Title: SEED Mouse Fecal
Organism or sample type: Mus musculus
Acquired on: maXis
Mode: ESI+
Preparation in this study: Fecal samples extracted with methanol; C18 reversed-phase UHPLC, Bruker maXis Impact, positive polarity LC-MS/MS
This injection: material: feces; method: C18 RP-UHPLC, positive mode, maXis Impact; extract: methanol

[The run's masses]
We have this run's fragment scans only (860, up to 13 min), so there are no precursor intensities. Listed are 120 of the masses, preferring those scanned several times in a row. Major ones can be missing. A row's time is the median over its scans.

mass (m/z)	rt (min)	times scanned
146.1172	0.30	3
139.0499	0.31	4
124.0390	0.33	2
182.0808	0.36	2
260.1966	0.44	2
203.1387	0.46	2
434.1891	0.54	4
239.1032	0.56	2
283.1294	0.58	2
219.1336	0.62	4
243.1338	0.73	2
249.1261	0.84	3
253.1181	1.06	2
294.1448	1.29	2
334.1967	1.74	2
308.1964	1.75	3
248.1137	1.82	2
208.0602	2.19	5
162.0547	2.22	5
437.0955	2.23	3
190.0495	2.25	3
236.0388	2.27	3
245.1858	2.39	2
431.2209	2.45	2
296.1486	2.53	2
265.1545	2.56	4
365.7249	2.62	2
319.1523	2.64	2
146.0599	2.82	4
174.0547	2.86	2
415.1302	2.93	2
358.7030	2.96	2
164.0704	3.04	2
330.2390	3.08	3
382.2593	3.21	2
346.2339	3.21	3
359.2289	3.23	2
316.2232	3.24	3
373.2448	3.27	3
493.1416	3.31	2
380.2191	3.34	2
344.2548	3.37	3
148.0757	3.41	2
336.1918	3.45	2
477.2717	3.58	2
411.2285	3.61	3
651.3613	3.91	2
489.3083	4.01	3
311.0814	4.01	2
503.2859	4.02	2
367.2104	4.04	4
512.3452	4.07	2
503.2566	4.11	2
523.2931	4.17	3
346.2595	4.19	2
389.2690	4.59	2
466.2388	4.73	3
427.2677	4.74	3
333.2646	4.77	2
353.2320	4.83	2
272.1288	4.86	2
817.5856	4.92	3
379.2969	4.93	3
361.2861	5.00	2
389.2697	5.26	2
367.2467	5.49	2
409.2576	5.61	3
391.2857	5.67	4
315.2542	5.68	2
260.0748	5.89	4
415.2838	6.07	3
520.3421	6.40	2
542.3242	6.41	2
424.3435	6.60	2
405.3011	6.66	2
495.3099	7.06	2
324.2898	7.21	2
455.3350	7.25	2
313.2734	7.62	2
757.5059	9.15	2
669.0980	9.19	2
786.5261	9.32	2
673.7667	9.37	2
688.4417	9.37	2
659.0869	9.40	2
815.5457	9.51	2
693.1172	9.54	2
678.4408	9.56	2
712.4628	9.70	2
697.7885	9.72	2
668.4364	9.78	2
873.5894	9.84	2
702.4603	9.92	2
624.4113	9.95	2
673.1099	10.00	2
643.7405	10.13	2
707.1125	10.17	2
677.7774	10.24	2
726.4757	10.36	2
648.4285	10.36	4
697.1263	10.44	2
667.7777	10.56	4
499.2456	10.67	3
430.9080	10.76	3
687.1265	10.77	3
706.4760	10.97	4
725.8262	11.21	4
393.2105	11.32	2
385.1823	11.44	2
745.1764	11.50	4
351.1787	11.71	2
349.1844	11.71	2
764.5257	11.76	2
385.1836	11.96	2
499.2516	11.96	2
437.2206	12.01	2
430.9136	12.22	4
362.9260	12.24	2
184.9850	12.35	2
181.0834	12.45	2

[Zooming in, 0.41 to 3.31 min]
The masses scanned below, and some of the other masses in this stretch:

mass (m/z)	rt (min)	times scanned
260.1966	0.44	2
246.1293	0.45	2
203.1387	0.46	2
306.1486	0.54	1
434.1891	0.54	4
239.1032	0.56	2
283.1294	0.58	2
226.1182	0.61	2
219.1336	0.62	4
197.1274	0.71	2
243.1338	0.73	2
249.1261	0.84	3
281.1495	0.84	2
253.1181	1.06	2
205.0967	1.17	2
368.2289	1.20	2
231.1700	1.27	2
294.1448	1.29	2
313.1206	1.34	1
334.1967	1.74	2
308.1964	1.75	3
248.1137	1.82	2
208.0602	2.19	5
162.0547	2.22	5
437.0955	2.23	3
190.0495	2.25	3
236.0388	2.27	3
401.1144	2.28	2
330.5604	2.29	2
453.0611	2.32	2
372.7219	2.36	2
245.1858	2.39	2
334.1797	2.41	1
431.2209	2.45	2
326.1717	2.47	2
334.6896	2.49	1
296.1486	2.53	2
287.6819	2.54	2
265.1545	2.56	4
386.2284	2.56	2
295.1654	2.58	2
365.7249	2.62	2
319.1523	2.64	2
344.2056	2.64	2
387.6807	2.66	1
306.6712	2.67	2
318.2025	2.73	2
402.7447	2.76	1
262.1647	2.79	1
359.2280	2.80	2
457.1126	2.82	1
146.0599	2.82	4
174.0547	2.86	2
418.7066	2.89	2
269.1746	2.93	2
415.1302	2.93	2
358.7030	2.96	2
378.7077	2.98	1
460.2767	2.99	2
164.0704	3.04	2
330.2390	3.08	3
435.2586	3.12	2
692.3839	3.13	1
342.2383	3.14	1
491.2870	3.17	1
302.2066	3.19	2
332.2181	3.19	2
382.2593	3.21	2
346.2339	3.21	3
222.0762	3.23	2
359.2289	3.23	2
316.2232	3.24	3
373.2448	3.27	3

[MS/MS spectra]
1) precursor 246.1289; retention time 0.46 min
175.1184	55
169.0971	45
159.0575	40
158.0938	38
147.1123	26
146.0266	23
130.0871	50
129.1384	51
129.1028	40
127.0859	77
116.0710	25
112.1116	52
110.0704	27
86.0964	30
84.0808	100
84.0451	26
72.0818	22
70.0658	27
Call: Small ions: 130.0871 C6H12NO2+, 116.0710 C5H10NO2+, 86.0964 C5H12N+, 84.0808 C5H10N+, 84.0451 C4H6NO+, 72.0818 C4H10N+, 70.0658 C4H8N+.

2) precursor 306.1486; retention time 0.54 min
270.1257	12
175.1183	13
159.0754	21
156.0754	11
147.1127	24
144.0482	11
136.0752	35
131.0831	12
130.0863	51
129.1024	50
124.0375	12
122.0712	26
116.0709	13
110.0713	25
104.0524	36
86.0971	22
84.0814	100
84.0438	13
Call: Likely formula C12H23N3O4S ([M+H]+, ion C12H24N3O4S+). Confidence 0.80. Class: Carboxylic acids and derivatives.
Chance of each structure for C12H23N3O4S [M+H]+: CSCCC(NC=O)C(=O)NC(CCCCN)C(=O)O (in silico), p=12% | CC(=O)NC(CCS)C(=O)NC(CCCCN)C(=O)O, p=7% | none of these, p=81%
Peaks: 84.0438: C4H6NO+ | 84.0814: C5H10N+ | 86.0971: C5H12N+ | 104.0524: C4H10NS+ | 110.0713: C5H8N3+ | 116.0709: C5H10NO2+ | 122.0712: C6H8N3+ | 129.1024: C6H13N2O+ | 130.0863: C6H12NO2+ | 136.0752: C8H10NO+ | 144.0482: C6H10NOS+ | 147.1127: C6H15N2O2+ | 159.0754: C6H11N2O3+ | 270.1257: C12H20N3O2S+

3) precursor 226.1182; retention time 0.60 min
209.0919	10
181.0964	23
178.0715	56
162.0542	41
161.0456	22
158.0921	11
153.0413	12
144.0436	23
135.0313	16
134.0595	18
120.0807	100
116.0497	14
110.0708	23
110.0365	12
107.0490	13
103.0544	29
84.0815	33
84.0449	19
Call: Ion formula probably C10H16N3O3+. This spectrum alone may not be enough to confirm it. Confidence 0.73.
Peaks: 84.0449: C4H6NO+ | 84.0815: C5H10N+ | 103.0544: C8H7+ | 107.0490: C7H7O+ | 110.0365: C6H6O2+• | 110.0708: C5H8N3+ | 116.0497: C8H6N+ | 120.0807: C8H10N+ | 134.0595: C8H8NO+ | 135.0313: C7H5NO2+• | 144.0436: C9H6NO+ | 153.0413: C7H7NO3+• | 158.0921: C6H12N3O2+ | 162.0542: C9H8NO2+ | 181.0964: C9H13N2O2+ | 209.0919: C10H13N2O3+

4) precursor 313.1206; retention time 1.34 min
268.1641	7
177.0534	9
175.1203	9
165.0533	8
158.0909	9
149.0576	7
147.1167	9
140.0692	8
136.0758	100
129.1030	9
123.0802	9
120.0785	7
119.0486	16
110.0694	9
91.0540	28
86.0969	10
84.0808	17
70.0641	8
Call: Ion formula probably C14H21N2O4S+. A better scan would help confirm this. Confidence 0.72.
Chance of each structure for C14H20N2O4S [M+H]+: Tyr-Met, CSCCC(NC(=O)C(N)Cc1ccc(O)cc1)C(=O)O, p=22% | Methionyl-tyrosine, CSCCC(N)C(=O)NC(Cc1ccc(O)cc1)C(=O)O, p=16% | none of these, p=62%
Peaks: 70.0641: C4H8N+ | 84.0808: C5H10N+ | 86.0969: C5H12N+ | 91.0540: C7H7+ | 119.0486: C8H7O+ | 123.0802: C8H11O+ | 129.1030: C6H13N2O+ | 136.0758: C8H10NO+ | 147.1167: C11H15+

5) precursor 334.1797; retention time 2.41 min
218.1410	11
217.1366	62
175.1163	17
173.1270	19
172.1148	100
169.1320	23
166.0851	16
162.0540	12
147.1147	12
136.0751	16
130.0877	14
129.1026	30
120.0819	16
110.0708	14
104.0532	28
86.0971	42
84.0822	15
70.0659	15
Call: Likely formula C14H27N3O4S ([M+H]+, ion C14H28N3O4S+). Confidence 0.95.
Peaks: 70.0659: C4H8N+ | 86.0971: C5H12N+ | 104.0532: C4H10NS+ | 110.0708: C5H8N3+ | 120.0819: C8H10N+ | 129.1026: C6H13N2O+ | 136.0751: C8H10NO+ | 162.0540: C9H8NO2+ | 172.1148: C9H18NS+ | 175.1163: C9H19OS+ | 217.1366: C10H21N2OS+

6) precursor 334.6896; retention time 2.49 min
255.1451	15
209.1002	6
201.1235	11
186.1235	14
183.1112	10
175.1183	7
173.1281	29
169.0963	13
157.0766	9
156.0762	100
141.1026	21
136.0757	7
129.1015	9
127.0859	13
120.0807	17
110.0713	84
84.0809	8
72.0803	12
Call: Small ions: 120.0807 C8H10N+, 84.0809 C5H10N+, 72.0803 C4H10N+.

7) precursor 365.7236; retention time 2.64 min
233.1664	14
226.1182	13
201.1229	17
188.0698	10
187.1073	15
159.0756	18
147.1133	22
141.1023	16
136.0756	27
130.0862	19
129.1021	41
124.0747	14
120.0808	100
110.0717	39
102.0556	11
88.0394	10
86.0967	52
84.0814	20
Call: Small ions: 120.0808 C8H10N+, 102.0556 C4H8NO2+, 88.0394 C3H6NO2+, 86.0967 C5H12N+, 84.0814 C5H10N+.

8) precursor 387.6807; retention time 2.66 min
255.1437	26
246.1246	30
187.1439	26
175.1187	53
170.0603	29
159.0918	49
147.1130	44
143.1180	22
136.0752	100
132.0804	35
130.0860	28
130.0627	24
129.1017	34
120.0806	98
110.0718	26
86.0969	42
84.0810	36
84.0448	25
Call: Small ions: 159.0918 C10H11N2+, 132.0804 C9H10N+, 120.0806 C8H10N+, 86.0969 C5H12N+, 84.0810 C5H10N+, 84.0448 C4H6NO+.

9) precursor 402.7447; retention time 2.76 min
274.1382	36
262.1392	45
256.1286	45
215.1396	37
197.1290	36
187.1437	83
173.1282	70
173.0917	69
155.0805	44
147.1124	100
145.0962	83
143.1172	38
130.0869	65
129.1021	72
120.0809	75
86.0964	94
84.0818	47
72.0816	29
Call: Small ions: 147.1124 C6H15N2O2+, 145.0962 C6H13N2O2+, 120.0809 C8H10N+, 86.0964 C5H12N+, 84.0818 C5H10N+, 72.0816 C4H10N+.

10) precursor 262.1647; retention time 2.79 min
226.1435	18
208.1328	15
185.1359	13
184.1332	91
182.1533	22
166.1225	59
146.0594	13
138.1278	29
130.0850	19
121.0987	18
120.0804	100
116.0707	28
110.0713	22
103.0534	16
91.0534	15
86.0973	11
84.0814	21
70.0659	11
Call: Likely formula C12H23NO5 ([M+H]+, ion C12H24NO5+). Confidence 0.96.
Peaks: 70.0659: C4H8N+ | 84.0814: C5H10N+ | 86.0973: C5H12N+ | 91.0534: C7H7+ | 103.0534: C8H7+ | 116.0707: C5H10NO2+ | 120.0804: C8H10N+ | 138.1278: C9H16N+ | 146.0594: C9H8NO+ | 166.1225: C10H16NO+ | 182.1533: C11H20NO+ | 184.1332: C10H18NO2+ | 208.1328: C12H18NO2+ | 226.1435: C12H20NO3+

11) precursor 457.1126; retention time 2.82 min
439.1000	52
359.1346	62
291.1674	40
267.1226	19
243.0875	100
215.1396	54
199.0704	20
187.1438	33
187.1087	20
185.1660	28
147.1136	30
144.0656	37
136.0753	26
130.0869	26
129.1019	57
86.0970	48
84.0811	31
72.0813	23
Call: [M+H]+ of C17H21N4O9P, probably flavin mononucleotide, Cc1cc2nc3c(O)nc(=O)nc-3n(CC(O)C(O)C(O)COP(=O)(O)O)c2cc1C. Confidence 0.76. Class: Pteridines and derivatives.
Chance of each structure for C17H21N4O9P [M+H]+: flavin mononucleotide, Cc1cc2nc3c(O)nc(=O)nc-3n(CC(O)C(O)C(O)COP(=O)(O)O)c2cc1C, p=76% | Cc1cc2nc3c(=O)[nH]c(=O)nc-3n(CC(O)C(OP(=O)(O)O)C(O)CO)c2cc1C, p=6% | Cc1cc2nc3c(=O)[nH]c(=O)nc-3n(CC(O)C(O)C(CO)OP(=O)(O)O)c2cc1C, p=5% | Cc1ccc2c(nc3c(=O)[nH]c(=O)nc-3n2CC(O)C(O)C(O)COP(=O)(O)O)c1C, p=4% | Cc1cc2nc3c(=O)n(P(=O)(O)O)c(=O)nc-3n(CC(O)C(O)C(O)CO)c2cc1C, p=4% | none of these, p=5%
Peaks: 72.0813: C4H10N+ | 84.0811: C5H10N+ | 86.0970: C5H12N+ | 129.1019: C6H13N2O+ | 130.0869: C6H12NO2+ | 136.0753: C8H10NO+ | 144.0656: C6H10NO3+ | 147.1136: C6H15N2O2+ | 187.1087: C8H15N2O3+ | 199.0704: C8H11N2O4+ | 359.1346: C17H19N4O5+ (*CC(O)C(O)C(O)Cn1c2nc(=O)nc(O)c-2nc2cc(C)c(C)cc21) | 439.1000: C17H20N4O8P+

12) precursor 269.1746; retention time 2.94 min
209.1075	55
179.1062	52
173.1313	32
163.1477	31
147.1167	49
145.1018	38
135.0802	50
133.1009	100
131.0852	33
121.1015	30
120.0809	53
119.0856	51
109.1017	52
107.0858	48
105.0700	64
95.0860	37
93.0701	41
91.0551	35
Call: Small ions: 147.1167 C11H15+, 133.1009 C10H13+, 121.1015 C9H13+, 120.0809 C8H10N+, 119.0856 C9H11+, 109.1017 C8H13+, 107.0858 C8H11+, 105.0700 C8H9+, 95.0860 C7H11+, 93.0701 C7H9+, 91.0551 C7H7+.

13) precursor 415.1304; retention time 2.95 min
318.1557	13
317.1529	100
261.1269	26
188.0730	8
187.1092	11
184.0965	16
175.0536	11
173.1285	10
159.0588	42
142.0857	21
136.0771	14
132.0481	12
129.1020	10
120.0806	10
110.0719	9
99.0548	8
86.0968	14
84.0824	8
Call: [M+H]+ of C14H27N2O8PS, probably CCC(=O)SCCNC(=O)CCNC(=O)C(O)C(C)(C)COP(=O)(O)O. Confidence 0.72. Class: Carboxylic acids and derivatives.
Chance of each structure for C14H27N2O8PS [M+H]+: CCC(=O)SCCNC(=O)CCNC(=O)C(O)C(C)(C)COP(=O)(O)O, p=72% | none of these, p=28%
Peaks: 86.0968: C5H12N+ | 99.0548: C4H7N2O+ | 120.0806: C8H10N+ | 129.1020: C6H13N2O+ | 132.0481: C5H10NOS+ (*NCCSC(=O)CC) | 136.0771: C8H10NO+ | 142.0857: C7H12NO2+ | 159.0588: C6H11N2OS+ | 173.1285: C8H17N2O2+ | 184.0965: C9H14NO3+ | 187.1092: C8H15N2O3+ | 188.0730: C8H14NO2S+ (*CCC(=O)NCCSC(=O)CC) | 317.1529: C14H25N2O4S+ (*CC(C)(C)C(O)C(=O)NCCC(=O)NCCSC(=O)CC)

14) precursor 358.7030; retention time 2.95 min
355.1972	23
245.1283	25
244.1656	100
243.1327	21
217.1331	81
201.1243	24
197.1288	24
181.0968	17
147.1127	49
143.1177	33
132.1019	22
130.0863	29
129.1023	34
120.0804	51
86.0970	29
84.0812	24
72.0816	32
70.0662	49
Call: Small ions: 120.0804 C8H10N+, 86.0970 C5H12N+, 84.0812 C5H10N+, 72.0816 C4H10N+, 70.0662 C4H8N+.

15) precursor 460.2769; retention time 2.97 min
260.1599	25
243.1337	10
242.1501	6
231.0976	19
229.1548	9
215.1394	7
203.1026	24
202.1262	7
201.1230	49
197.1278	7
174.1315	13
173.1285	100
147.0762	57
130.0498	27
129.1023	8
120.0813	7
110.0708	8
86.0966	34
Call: Likely formula C20H37N5O7 ([M+H]+, ion C20H38N5O7+). Confidence 0.90.
Peaks: 86.0966: C5H12N+ | 110.0708: C5H8N3+ | 120.0813: C8H10N+ | 129.1023: C6H13N2O+ | 130.0498: C5H8NO3+ | 147.0762: C5H11N2O3+ | 173.1285: C8H17N2O2+ | 197.1278: C10H17N2O2+ | 201.1230: C9H17N2O3+ | 203.1026: C8H15N2O4+ | 215.1394: C10H19N2O3+ | 229.1548: C11H21N2O3+ | 231.0976: C9H15N2O5+ | 242.1501: C11H20N3O3+ | 243.1337: C11H19N2O4+ | 260.1599: C11H22N3O4+

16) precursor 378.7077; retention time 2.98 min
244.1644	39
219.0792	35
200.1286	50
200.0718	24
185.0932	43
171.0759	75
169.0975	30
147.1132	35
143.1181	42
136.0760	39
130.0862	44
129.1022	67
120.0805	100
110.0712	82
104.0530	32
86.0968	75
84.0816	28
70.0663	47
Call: Small ions: 120.0805 C8H10N+, 86.0968 C5H12N+, 84.0816 C5H10N+, 70.0663 C4H8N+.

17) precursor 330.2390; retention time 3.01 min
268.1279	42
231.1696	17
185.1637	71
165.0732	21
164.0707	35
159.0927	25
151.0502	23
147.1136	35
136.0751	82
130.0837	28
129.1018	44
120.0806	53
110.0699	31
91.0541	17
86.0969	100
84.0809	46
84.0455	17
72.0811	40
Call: Likely formula C16H31N3O4 ([M+H]+, ion C16H32N3O4+). Confidence 0.88.
Peaks: 72.0811: C4H10N+ | 84.0455: C4H6NO+ | 84.0809: C5H10N+ | 86.0969: C5H12N+ | 91.0541: C7H7+ | 120.0806: C8H10N+ | 129.1018: C6H13N2O+ | 136.0751: C8H10NO+ | 147.1136: C6H15N2O2+ | 151.0502: C7H7N2O2+ | 159.0927: C10H11N2+ | 164.0707: C9H10NO2+ | 185.1637: C10H21N2O+ | 231.1696: C11H23N2O3+

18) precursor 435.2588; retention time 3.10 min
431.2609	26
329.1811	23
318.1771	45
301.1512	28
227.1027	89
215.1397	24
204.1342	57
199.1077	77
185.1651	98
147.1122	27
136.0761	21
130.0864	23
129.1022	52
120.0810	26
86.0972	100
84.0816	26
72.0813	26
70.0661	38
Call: Small ions: 147.1122 C6H15N2O2+, 120.0810 C8H10N+, 86.0972 C5H12N+, 84.0816 C5H10N+, 72.0813 C4H10N+, 70.0661 C4H8N+.

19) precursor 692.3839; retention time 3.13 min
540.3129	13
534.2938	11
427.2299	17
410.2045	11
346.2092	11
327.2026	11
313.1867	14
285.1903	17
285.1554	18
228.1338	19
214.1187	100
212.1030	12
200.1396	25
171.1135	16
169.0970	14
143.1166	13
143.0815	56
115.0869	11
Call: Small ions: 115.0869 C5H11N2O+.

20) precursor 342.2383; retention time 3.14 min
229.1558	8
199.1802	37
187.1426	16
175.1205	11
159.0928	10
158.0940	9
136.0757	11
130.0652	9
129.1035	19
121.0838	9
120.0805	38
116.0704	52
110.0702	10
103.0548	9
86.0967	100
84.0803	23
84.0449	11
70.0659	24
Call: Likely formula C17H31N3O4 ([M+H]+, ion C17H32N3O4+). Confidence 0.95.
Peaks: 70.0659: C4H8N+ | 84.0449: C4H6NO+ | 84.0803: C5H10N+ | 86.0967: C5H12N+ | 103.0548: C8H7+ | 110.0702: C5H8N3+ | 116.0704: C5H10NO2+ | 120.0805: C8H10N+ | 129.1035: C6H13N2O+ | 130.0652: C9H8N+ | 136.0757: C8H10NO+ | 159.0928: C10H11N2+ | 199.1802: C11H23N2O+ | 229.1558: C11H21N2O3+

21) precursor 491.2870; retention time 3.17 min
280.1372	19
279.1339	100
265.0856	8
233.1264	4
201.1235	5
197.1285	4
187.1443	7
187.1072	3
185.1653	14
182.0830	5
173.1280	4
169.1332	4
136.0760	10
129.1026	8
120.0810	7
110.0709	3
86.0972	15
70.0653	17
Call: Likely formula C25H38N4O6 ([M+H]+, ion C25H39N4O6+). Confidence 0.97.
Peaks: 70.0653: C4H8N+ | 86.0972: C5H12N+ | 120.0810: C8H10N+ | 129.1026: C6H13N2O+ | 136.0760: C8H10NO+ | 185.1653: C10H21N2O+ | 187.1443: C9H19N2O2+ | 201.1235: C9H17N2O3+ | 265.0856: C17H13O3+ | 279.1339: C14H19N2O4+

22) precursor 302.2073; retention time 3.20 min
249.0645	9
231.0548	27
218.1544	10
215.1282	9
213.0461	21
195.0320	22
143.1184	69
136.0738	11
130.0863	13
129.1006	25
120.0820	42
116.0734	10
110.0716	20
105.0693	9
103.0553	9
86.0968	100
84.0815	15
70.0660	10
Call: Likely formula C14H27N3O4 ([M+H]+, ion C14H28N3O4+). A better scan would help confirm this. Confidence 0.92.
Peaks: 70.0660: C4H8N+ | 84.0815: C5H10N+ | 86.0968: C5H12N+ | 103.0553: C8H7+ | 105.0693: C8H9+ | 110.0716: C5H8N3+ | 120.0820: C8H10N+ | 130.0863: C6H12NO2+ | 143.1184: C7H15N2O+ | 215.1282: C11H19O4+

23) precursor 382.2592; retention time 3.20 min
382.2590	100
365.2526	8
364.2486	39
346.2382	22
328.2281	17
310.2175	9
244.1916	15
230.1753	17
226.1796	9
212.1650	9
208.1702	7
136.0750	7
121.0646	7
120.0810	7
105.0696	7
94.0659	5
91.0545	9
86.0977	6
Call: Likely formula C21H35NO5 ([M+H]+, ion C21H36NO5+). Confidence 0.95.
Peaks: 86.0977: C5H12N+ | 91.0545: C7H7+ | 94.0659: C6H8N+ | 105.0696: C8H9+ | 120.0810: C8H10N+ | 121.0646: C8H9O+ | 136.0750: C8H10NO+ | 208.1702: C13H22NO+ | 212.1650: C12H22NO2+ | 226.1796: C13H24NO2+ | 230.1753: C12H24NO3+ | 244.1916: C13H26NO3+ | 310.2175: C21H28NO+ | 328.2281: C21H30NO2+ | 346.2382: C21H32NO3+ | 364.2486: C21H34NO4+ | 382.2590: precursor

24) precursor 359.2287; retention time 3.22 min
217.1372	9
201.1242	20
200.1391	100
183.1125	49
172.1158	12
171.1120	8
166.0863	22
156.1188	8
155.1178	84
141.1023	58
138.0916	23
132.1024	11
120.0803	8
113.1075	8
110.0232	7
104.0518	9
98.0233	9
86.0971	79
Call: Likely formula C16H30N4O5 ([M+H]+, ion C16H31N4O5+). Confidence 0.98. Class: Polypeptides.
Peaks: 86.0971: C5H12N+ | 98.0233: C4H4NO2+ | 110.0232: C5H4NO2+ | 113.1075: C6H13N2+ | 120.0803: C8H10N+ | 132.1024: C6H14NO2+ | 138.0916: C8H12NO+ | 141.1023: C7H13N2O+ | 155.1178: C8H15N2O+ | 166.0863: C9H12NO2+ | 171.1120: C8H15N2O2+ | 183.1125: C9H15N2O2+ | 200.1391: C9H18N3O2+ | 201.1242: C9H17N2O3+

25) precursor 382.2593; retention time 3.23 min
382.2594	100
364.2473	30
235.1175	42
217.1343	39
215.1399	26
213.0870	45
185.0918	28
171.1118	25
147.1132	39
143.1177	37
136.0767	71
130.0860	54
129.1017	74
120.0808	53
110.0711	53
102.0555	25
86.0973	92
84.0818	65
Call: Ion formula C21H36NO5+; adduct and structure open. A better scan would help confirm this.

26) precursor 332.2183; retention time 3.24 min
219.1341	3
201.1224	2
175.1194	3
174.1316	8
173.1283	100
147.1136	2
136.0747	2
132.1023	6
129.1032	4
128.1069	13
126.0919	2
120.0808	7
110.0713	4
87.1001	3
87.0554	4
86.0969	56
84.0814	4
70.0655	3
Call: Likely formula C15H29N3O5 ([M+H]+, ion C15H30N3O5+). Confidence 0.96. Class: Carboxylic acids and derivatives.
Chance of each structure for C15H29N3O5 [M+H]+: Ser-Ile-Ile, CCC(C)C(NC(=O)C(NC(=O)C(N)CO)C(C)CC)C(=O)O, p=16% | Ser-Ile-Leu, CCC(C)C(NC(=O)C(N)CO)C(=O)NC(CC(C)C)C(=O)O, p=10% | Ser-Leu-Leu, CC(C)CC(NC(=O)C(CC(C)C)NC(=O)C(N)CO)C(=O)O, p=4% | Ser-Leu-Ile, CCC(C)C(NC(=O)C(CC(C)C)NC(=O)C(N)CO)C(=O)O, p=4% | none of these, p=66%
Peaks: 86.0969: C5H12N+ | 87.0554: C3H7N2O+ | 110.0713: C5H8N3+ | 120.0808: C8H10N+ | 128.1069: C7H14NO+ | 129.1032: C6H13N2O+ | 132.1023: C6H14NO2+ | 173.1283: C8H17N2O2+

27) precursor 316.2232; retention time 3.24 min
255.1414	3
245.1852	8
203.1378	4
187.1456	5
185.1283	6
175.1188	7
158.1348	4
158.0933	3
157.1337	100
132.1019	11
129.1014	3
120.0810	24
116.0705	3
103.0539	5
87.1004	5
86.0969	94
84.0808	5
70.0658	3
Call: Likely formula C15H29N3O4 ([M+H]+, ion C15H30N3O4+). Confidence 0.70.
Peaks: 84.0808: C5H10N+ | 86.0969: C5H12N+ | 103.0539: C8H7+ | 120.0810: C8H10N+ | 132.1019: C6H14NO2+ | 157.1337: C8H17N2O+ | 185.1283: C9H17N2O2+ | 187.1456: C9H19N2O2+ | 245.1852: C12H25N2O3+

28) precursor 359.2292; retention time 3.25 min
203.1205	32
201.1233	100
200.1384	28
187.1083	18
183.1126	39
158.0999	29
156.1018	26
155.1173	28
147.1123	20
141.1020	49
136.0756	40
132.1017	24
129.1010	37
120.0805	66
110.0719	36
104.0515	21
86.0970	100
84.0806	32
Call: Tentatively Asn-Ile-Leu, CCC(C)C(NC(=O)C(N)CC(N)=O)C(=O)NC(CC(C)C)C(=O)O or a related isomer (C16H30N4O5, [M+H]+). Confidence 0.50.
Peaks: 84.0806: C5H10N+ | 86.0970: C5H12N+ | 110.0719: C5H8N3+ | 120.0805: C8H10N+ | 132.1017: C6H14NO2+ | 136.0756: C8H10NO+ | 141.1020: C7H13N2O+ | 147.1123: C6H15N2O2+ | 155.1173: C8H15N2O+ | 156.1018: C8H14NO2+ | 183.1126: C9H15N2O2+ | 187.1083: C8H15N2O3+ | 200.1384: C9H18N3O2+ | 201.1233: C9H17N2O3+

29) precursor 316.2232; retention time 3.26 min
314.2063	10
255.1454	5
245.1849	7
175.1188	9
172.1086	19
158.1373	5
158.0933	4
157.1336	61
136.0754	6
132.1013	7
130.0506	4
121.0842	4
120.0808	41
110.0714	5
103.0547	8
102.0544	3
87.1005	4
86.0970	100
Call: Ion formula probably C15H30N3O4+. Confidence 0.82.
Peaks: 86.0970: C5H12N+ | 103.0547: C8H7+ | 110.0714: C5H8N3+ | 120.0808: C8H10N+ | 132.1013: C6H14NO2+ | 136.0754: C8H10NO+ | 157.1336: C8H17N2O+ | 158.0933: C6H12N3O2+ | 172.1086: C7H14N3O2+ | 245.1849: C12H25N2O3+

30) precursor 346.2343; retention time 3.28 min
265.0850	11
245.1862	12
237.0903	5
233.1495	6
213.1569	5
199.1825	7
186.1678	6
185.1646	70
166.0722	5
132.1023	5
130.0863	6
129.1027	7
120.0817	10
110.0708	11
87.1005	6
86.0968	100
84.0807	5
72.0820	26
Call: Tentatively Thr-Leu-Ile, CCC(C)C(NC(=O)C(CC(C)C)NC(=O)C(N)C(C)O)C(=O)O or a related isomer (C16H31N3O5, [M+H]+). Confidence 0.51.
Peaks: 72.0820: C4H10N+ | 84.0807: C5H10N+ | 86.0968: C5H12N+ | 110.0708: C5H8N3+ | 120.0817: C8H10N+ | 129.1027: C6H13N2O+ | 130.0863: C6H12NO2+ | 132.1023: C6H14NO2+ | 166.0722: C5H12NO5+ | 185.1646: C10H21N2O+ | 233.1495: C10H21N2O4+ | 245.1862: C12H25N2O3+

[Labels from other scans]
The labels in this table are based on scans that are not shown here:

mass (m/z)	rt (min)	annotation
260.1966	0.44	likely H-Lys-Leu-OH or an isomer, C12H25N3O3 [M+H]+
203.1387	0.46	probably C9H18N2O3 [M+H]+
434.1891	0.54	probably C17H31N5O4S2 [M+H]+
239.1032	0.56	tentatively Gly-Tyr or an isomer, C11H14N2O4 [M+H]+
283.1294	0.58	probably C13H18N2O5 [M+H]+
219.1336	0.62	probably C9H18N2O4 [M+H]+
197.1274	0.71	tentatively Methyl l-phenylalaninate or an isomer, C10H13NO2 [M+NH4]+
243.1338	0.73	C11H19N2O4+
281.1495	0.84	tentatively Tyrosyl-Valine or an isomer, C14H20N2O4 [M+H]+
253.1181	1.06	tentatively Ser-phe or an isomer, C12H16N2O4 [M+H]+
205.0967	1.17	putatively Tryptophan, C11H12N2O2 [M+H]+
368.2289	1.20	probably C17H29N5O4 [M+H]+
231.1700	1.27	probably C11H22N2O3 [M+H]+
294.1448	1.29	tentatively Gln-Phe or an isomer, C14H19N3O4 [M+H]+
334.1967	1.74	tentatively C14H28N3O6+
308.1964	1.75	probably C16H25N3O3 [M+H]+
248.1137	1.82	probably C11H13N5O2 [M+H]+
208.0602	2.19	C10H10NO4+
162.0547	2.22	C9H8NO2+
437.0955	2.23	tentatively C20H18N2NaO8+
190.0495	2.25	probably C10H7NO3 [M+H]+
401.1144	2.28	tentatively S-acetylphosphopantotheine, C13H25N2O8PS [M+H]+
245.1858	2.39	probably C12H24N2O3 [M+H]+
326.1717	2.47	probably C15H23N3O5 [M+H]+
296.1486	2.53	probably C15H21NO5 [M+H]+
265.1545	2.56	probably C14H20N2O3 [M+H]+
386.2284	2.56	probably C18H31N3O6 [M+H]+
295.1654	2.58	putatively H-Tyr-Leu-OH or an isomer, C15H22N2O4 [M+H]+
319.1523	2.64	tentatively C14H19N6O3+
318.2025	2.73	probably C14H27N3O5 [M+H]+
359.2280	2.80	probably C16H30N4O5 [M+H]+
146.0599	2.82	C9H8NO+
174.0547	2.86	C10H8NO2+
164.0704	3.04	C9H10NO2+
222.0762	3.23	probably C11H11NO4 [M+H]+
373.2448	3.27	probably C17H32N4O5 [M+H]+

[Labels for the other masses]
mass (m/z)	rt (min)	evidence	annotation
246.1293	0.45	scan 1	no label
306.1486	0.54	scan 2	probably C12H23N3O4S [M+H]+
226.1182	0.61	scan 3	tentatively C10H16N3O3+
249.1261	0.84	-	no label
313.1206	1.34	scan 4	tentatively C14H21N2O4S+
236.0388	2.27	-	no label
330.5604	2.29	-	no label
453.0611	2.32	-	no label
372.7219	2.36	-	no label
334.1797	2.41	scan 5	probably C14H27N3O4S [M+H]+
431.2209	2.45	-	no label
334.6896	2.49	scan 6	no label
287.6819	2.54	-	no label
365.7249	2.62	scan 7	no label
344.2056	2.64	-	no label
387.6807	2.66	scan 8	no label
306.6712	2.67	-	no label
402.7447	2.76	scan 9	no label
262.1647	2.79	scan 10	probably C12H23NO5 [M+H]+
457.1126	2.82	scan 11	likely flavin mononucleotide, C17H21N4O9P [M+H]+
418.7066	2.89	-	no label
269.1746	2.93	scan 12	no label
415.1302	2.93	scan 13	likely CCC(=O)SCCNC(=O)CCNC(=O)C(O)C(C)(C)COP(=O)(O)O, C14H27N2O8PS [M+H]+
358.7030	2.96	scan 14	no label
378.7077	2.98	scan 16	no label
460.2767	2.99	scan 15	probably C20H37N5O7 [M+H]+
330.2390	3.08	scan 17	probably C16H31N3O4 [M+H]+
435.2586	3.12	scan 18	no label
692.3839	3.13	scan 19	no label
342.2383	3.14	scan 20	probably C17H31N3O4 [M+H]+
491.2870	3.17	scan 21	probably C25H38N4O6 [M+H]+
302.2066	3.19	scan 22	probably C14H27N3O4 [M+H]+
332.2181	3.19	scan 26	probably C15H29N3O5 [M+H]+
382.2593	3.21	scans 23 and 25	probably C21H35NO5 [M+H]+
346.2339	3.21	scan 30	tentatively Thr-Leu-Ile or an isomer, C16H31N3O5 [M+H]+
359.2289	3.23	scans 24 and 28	tentatively Asn-Ile-Leu or an isomer, C16H30N4O5 [M+H]+
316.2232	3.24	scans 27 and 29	probably C15H29N3O4 [M+H]+